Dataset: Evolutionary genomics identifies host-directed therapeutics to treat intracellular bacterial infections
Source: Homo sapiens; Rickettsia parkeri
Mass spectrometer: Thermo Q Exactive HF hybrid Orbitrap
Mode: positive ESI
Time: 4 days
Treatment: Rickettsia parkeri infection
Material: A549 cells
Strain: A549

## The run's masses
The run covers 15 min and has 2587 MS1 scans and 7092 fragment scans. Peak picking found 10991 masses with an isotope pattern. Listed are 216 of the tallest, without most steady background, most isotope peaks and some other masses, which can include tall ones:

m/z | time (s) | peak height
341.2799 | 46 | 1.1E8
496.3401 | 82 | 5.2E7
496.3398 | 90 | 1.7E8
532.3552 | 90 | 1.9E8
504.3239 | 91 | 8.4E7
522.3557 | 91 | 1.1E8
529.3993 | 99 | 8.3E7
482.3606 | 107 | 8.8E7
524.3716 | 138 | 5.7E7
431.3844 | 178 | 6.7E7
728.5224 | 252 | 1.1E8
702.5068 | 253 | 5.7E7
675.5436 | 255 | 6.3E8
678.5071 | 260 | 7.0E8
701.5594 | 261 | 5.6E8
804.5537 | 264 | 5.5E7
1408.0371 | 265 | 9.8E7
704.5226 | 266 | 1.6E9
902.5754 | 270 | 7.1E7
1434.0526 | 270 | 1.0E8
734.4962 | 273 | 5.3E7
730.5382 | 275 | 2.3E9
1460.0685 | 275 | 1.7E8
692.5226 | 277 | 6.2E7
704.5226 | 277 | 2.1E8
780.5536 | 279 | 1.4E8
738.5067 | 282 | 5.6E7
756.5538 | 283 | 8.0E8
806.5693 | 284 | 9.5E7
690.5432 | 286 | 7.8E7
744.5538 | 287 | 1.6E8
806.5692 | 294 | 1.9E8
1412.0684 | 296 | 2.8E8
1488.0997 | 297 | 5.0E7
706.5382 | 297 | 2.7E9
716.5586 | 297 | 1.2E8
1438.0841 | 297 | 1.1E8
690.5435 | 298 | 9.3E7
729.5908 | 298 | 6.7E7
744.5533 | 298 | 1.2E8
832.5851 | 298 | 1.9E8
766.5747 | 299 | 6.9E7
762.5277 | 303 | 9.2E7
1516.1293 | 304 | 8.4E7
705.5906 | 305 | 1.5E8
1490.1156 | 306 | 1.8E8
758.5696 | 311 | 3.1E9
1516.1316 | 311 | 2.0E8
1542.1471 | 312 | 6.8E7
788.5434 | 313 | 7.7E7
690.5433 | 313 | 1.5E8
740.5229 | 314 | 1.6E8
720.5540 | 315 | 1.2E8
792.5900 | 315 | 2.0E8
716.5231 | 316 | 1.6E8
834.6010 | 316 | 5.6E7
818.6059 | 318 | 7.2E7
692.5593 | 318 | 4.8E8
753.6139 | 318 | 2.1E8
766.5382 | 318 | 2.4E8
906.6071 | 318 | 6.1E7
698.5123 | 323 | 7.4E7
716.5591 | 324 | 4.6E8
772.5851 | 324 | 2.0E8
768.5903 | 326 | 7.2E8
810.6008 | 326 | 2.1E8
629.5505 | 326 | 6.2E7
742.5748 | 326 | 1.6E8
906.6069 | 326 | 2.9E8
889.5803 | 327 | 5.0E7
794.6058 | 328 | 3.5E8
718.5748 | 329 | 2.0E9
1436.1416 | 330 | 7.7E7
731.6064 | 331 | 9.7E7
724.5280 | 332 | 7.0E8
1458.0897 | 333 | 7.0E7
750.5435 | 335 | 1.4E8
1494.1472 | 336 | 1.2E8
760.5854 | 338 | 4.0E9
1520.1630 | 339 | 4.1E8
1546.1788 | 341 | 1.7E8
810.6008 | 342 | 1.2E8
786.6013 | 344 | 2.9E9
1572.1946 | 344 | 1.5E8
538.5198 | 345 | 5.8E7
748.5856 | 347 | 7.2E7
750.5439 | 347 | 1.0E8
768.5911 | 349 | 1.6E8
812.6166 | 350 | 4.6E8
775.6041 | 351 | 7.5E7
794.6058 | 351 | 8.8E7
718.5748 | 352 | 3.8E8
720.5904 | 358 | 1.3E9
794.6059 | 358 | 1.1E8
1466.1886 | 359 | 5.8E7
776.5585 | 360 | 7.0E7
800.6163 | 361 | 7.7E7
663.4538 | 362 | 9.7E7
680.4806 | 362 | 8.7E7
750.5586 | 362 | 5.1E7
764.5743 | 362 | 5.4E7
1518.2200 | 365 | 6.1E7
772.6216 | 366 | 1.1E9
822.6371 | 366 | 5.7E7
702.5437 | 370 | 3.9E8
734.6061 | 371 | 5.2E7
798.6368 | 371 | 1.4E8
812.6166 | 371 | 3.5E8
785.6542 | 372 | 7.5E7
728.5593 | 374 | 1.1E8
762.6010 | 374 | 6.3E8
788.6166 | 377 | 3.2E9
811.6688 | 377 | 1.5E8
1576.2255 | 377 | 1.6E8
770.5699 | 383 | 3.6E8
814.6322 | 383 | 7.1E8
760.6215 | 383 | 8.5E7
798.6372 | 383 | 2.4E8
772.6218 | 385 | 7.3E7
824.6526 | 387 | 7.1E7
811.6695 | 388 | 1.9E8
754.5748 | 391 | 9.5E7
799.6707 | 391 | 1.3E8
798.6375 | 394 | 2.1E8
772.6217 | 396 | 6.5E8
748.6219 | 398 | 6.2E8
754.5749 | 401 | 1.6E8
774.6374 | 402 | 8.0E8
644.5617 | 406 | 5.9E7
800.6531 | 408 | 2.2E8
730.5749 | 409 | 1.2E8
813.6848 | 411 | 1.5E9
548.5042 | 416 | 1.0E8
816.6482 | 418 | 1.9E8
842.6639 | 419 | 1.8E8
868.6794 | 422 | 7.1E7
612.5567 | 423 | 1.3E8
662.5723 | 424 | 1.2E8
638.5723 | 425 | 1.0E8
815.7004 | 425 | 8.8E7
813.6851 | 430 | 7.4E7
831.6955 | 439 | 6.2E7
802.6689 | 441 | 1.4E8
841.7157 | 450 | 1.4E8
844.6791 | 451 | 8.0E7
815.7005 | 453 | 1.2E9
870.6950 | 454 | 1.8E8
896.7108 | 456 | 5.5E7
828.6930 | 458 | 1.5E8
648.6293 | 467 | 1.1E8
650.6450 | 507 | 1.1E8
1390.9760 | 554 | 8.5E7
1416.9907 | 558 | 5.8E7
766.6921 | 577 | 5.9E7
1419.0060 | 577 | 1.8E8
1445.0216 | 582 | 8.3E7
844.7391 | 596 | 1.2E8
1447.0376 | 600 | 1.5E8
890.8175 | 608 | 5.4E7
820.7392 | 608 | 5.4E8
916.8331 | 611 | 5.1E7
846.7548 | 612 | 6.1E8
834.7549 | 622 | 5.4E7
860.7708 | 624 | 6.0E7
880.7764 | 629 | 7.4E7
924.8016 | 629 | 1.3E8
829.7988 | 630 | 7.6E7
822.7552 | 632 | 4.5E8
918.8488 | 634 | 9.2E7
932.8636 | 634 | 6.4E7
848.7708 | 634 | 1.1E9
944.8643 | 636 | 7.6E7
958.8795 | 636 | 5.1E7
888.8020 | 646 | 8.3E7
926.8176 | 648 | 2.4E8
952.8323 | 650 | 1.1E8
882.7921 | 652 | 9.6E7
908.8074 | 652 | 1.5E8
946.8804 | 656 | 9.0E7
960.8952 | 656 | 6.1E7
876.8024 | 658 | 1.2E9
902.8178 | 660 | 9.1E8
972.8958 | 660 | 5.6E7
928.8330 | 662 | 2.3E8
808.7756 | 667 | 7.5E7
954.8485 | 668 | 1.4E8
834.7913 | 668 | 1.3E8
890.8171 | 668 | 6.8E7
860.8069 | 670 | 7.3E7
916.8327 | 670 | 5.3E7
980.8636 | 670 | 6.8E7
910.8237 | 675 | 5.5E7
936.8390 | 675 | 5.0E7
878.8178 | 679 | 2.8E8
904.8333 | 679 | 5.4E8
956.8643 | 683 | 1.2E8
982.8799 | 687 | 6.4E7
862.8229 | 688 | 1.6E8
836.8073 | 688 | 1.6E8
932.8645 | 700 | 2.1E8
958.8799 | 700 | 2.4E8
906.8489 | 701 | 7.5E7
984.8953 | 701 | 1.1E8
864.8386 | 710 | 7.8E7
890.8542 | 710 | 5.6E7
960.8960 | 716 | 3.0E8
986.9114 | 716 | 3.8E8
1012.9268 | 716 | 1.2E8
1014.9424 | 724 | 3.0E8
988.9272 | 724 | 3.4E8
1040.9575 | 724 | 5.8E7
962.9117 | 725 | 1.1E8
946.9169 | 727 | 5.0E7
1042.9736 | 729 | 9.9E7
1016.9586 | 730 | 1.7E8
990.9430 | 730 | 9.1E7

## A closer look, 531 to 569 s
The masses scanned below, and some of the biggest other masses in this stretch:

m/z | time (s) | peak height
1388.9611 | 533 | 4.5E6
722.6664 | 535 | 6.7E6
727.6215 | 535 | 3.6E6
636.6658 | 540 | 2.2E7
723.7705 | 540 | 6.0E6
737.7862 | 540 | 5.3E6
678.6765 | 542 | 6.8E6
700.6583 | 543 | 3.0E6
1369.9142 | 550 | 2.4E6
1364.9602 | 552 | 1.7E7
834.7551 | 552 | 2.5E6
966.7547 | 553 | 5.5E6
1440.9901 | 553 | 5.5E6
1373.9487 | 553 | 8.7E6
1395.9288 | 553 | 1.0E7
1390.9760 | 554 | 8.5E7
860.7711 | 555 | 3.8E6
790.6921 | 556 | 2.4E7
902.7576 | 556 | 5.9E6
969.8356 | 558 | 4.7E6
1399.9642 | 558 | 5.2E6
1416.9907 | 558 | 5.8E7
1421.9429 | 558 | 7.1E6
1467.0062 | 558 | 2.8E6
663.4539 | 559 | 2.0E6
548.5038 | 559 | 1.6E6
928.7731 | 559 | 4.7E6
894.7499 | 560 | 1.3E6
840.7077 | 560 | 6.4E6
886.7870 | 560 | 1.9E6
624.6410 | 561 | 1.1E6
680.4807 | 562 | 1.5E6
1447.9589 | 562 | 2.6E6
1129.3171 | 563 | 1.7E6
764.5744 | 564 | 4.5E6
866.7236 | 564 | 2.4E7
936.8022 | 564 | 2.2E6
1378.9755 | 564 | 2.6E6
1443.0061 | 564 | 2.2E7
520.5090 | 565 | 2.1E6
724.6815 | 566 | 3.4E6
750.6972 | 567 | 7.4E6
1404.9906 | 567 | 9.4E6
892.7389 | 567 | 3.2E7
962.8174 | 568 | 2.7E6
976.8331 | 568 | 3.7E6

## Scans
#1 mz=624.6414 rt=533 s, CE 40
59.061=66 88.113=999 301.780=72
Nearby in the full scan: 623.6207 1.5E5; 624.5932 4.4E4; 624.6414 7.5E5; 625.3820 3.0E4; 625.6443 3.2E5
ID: Small ions: 88.113 C5H14N+. Tentative formulas, best first: C39H82N3O2+ 0.19.

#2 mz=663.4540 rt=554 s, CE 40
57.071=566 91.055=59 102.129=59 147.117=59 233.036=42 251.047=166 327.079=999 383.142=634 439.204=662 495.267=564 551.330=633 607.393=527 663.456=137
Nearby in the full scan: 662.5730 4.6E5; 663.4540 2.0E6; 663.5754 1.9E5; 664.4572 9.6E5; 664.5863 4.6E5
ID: Small ions: 102.129 C6H16N+, 91.055 C7H7+, 57.071 C4H9+.

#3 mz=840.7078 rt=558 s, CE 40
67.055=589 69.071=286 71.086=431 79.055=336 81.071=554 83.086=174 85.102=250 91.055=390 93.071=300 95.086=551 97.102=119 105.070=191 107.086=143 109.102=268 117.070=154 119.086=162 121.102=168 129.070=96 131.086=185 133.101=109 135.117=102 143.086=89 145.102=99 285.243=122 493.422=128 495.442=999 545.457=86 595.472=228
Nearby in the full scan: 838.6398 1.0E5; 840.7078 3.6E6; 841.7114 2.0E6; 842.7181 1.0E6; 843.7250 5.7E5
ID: Assigned ions: 95.086 C7H11+, 91.055 C7H7+, 81.071 C6H9+, 79.055 C6H7+, 71.086 C5H11+, 67.055 C5H7+. Composition C53H94NO6+; not identified further. Class: Glycerolipids.

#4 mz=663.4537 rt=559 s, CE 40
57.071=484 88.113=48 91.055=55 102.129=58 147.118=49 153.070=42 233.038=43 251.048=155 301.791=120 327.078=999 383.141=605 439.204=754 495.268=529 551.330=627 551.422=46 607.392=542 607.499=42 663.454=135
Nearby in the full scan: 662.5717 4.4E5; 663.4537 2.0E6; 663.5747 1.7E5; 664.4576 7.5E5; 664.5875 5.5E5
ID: Small ions: 102.129 C6H16N+, 91.055 C7H7+, 57.071 C4H9+.

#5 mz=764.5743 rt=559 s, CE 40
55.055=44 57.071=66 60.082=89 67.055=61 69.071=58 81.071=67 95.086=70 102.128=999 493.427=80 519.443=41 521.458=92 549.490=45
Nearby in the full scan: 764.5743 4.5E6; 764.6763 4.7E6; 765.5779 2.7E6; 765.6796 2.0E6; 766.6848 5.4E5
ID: Small ions: 102.128 C6H16N+, 95.086 C7H11+, 81.071 C6H9+, 60.082 C3H10N+, 57.071 C4H9+. The spectrum may be mixed.

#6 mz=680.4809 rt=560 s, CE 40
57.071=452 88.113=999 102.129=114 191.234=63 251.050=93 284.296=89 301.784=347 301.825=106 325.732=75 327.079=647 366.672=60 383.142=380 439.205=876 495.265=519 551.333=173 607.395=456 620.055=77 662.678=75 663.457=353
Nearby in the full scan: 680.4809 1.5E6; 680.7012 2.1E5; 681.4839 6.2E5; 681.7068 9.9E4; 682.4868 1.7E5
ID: Losses from the precursor: NH3 to 663.457. Peaks explained: 663.457 C42H64O4P+, 607.395 C38H56O4P+, 439.205 C26H32O4P+, 57.071 C4H9+. Best ion formula, uncertain: C42H67NO4P+.

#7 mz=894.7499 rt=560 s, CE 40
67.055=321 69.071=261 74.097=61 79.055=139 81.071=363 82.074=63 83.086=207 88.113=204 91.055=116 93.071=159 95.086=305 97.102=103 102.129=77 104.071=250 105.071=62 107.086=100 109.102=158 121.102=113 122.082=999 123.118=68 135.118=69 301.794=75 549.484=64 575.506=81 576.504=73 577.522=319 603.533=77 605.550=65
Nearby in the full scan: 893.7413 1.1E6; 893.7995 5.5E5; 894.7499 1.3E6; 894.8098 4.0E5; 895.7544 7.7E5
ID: Small ions: 122.082 C4H12NO3+, 95.086 C7H11+, 81.071 C6H9+, 69.071 C5H9+, 67.055 C5H7+.

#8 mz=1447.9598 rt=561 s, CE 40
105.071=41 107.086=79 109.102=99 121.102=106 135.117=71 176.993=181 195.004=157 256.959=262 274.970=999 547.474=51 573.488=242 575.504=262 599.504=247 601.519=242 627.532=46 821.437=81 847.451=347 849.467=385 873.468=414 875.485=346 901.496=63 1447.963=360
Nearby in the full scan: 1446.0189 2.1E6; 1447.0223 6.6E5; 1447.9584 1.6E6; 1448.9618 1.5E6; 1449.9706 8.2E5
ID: Fragments: 195.004 C3H9NaO6P+, 176.993 C3H7NaO5P+, 135.117 C10H15+, 121.102 C9H13+, 109.102 C8H13+, 107.086 C8H11+. A weak lead: CL 70:6, C79H142O17P2, [M+Na]+. Some main peaks are unassigned, so the spectrum may be mixed.

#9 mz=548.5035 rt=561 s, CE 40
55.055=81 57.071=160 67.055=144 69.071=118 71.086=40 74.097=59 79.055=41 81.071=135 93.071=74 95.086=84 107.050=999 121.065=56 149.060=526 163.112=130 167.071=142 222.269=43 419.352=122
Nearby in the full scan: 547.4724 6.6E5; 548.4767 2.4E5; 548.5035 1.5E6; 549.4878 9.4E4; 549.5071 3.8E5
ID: Fragment formulas: 149.060 C9H9O2+, 107.050 C7H7O+, 67.055 C5H7+, 57.071 C4H9+. Likely Irganox 1076, CCCCCCCCCCCCCCCCCCOC(=O)CCc1cc(C(C)(C)C)c(O)c(C(C)(C)C)c1 or a close isomer (C35H62O3, [M+NH4]+). Class: Fatty Acyls.

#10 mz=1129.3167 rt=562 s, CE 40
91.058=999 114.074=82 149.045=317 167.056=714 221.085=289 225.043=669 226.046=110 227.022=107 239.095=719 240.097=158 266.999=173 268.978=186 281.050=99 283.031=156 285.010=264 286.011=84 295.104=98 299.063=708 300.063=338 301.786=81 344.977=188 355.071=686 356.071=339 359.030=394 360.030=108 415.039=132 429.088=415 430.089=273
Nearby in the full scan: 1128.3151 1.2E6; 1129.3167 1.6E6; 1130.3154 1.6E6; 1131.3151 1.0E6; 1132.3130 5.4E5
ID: Likely siloxane background ion.

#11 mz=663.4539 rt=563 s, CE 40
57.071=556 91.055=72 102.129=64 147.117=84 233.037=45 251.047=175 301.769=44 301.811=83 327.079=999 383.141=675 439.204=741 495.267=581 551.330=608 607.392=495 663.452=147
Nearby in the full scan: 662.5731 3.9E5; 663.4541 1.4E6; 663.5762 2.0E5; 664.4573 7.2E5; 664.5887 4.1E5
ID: Small ions: 147.117 C11H15+, 102.129 C6H16N+, 91.055 C7H7+, 57.071 C4H9+.

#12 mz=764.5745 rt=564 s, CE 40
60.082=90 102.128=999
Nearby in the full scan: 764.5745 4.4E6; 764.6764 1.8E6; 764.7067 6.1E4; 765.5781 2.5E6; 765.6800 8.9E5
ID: Small ions: 102.128 C6H16N+, 60.082 C3H10N+.

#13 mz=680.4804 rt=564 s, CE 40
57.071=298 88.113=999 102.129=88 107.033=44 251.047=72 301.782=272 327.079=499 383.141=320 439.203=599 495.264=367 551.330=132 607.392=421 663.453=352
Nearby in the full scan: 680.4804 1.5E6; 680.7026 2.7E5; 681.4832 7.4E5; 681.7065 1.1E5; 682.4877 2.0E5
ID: Composition C42H67NO4P+; not identified further. This ion alone may not settle the call.

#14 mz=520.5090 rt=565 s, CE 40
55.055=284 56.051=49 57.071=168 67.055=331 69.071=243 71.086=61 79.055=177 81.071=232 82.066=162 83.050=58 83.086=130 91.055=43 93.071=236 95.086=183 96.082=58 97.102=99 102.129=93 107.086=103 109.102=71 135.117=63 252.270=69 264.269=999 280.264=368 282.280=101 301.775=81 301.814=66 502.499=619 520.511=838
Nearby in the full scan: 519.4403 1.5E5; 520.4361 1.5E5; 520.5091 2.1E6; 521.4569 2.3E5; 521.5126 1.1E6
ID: Fragments: 93.071 C7H9+, 69.071 C5H9+, 67.055 C5H7+, 55.055 C4H7+. Composition C34H66NO2+; not identified further.

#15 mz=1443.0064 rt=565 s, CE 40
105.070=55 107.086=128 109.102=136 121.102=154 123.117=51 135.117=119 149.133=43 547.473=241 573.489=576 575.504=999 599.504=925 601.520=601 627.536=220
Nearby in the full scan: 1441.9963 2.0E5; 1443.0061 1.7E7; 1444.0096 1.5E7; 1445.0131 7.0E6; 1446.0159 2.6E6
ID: Appears at about the same time as scan 8, and the two masses fit one molecule, C79H142O17P2, as [M+Na]+ there and [M+NH4]+ here. So this ion is probably C79H146NO17P2+.

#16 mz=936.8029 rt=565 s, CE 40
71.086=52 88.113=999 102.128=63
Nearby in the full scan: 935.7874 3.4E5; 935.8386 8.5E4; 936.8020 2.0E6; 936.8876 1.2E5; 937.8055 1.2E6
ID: Best ion formula, uncertain: C60H106NO6+.

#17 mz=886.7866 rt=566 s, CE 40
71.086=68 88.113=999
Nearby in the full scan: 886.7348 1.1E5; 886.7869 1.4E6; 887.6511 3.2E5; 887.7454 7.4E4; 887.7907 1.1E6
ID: Small ions: 88.113 C5H14N+, 71.086 C5H11+.

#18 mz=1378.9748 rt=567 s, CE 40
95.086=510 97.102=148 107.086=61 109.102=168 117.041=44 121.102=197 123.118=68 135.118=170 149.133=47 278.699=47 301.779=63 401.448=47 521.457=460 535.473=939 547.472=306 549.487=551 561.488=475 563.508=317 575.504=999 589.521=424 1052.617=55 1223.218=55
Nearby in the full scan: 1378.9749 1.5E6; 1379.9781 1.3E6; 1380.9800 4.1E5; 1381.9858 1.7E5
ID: Small ions: 135.118 C10H15+, 121.102 C9H13+, 109.102 C8H13+, 97.102 C7H13+, 95.086 C7H11+.

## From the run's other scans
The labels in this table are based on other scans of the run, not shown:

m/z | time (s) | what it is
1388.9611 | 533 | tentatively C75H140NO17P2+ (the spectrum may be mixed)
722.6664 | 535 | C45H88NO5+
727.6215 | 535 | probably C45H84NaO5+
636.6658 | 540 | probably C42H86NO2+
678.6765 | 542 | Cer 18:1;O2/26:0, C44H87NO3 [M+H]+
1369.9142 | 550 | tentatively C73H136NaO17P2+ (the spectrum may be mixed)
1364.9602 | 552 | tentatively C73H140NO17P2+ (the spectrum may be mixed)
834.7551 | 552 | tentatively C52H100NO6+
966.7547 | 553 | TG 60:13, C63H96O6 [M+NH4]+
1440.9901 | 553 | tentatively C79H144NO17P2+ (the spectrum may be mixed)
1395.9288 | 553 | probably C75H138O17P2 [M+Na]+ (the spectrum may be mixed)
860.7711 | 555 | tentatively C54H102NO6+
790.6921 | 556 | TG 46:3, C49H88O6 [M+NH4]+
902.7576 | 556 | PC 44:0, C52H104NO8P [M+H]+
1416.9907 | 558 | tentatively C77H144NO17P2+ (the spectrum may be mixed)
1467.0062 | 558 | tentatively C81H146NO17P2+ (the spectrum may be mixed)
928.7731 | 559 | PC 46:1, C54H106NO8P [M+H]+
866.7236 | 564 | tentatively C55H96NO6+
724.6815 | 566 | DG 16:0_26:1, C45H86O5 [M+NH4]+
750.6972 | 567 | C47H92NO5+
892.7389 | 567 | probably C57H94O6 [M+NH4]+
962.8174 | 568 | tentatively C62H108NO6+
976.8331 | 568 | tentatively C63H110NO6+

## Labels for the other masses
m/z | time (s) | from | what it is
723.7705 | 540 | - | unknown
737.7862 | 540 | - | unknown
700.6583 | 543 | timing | probably [M+Na]+ of the molecule that gives 678.6765 (Cer 18:1;O2/26:0)
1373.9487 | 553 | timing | probably [M+H]+ of the molecule that gives 1395.9288 (C75H138O17P2)
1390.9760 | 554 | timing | probably [M+NH4]+ of the molecule that gives 1395.9288 (C75H138O17P2)
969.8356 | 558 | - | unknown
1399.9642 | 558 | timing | probably [M+H]+ of the molecule that gives 1416.9907 (tentatively C77H140O17P2)
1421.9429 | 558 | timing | probably [M+Na]+ of the molecule that gives 1416.9907 (tentatively C77H140O17P2)
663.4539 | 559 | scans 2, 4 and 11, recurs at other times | unknown (perhaps background, or a peak's tail)
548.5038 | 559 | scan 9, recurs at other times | likely Irganox 1076 or an isomer, C35H62O3 [M+NH4]+, usually a lab contaminant (perhaps background, or a peak's tail)
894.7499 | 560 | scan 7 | unknown
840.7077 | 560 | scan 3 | C53H94NO6+
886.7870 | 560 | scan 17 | unknown
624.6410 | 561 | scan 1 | unknown
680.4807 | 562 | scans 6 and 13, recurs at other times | tentatively C42H67NO4P+ (perhaps background, or a peak's tail)
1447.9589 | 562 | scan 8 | tentatively CL 70:6, C79H142O17P2 [M+Na]+ (the spectrum may be mixed)
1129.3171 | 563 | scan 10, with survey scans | probably an isotope peak of 1128.3158
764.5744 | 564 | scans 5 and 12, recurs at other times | unknown (perhaps background, or a peak's tail)
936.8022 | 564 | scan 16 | tentatively C60H106NO6+
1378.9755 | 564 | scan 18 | unknown
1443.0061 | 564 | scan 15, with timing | probably [M+NH4]+ of the molecule that gives 1447.9589 (tentatively CL 70:6)
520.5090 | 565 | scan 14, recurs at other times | C34H66NO2+ (perhaps background, or a peak's tail)
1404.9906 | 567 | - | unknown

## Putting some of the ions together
- At 542 s, 2 masses probably come from one molecule, Cer 18:1;O2/26:0 (C44H87NO3): 678.6765 [M+H]+ and 700.6583 [M+Na]+.
- At 553 s, 3 masses probably come from one molecule, C75H138O17P2: 1395.9288 [M+Na]+, 1373.9487 [M+H]+ and 1390.9760 [M+NH4]+.
- At 558 s, 3 masses probably come from one molecule, C77H140O17P2: 1416.9907 [M+NH4]+, 1399.9642 [M+H]+ and 1421.9429 [M+Na]+.
- At 562 s, 2 masses probably come from one molecule, tentatively CL 70:6 (C79H142O17P2): 1447.9589 [M+Na]+ and 1443.0061 [M+NH4]+.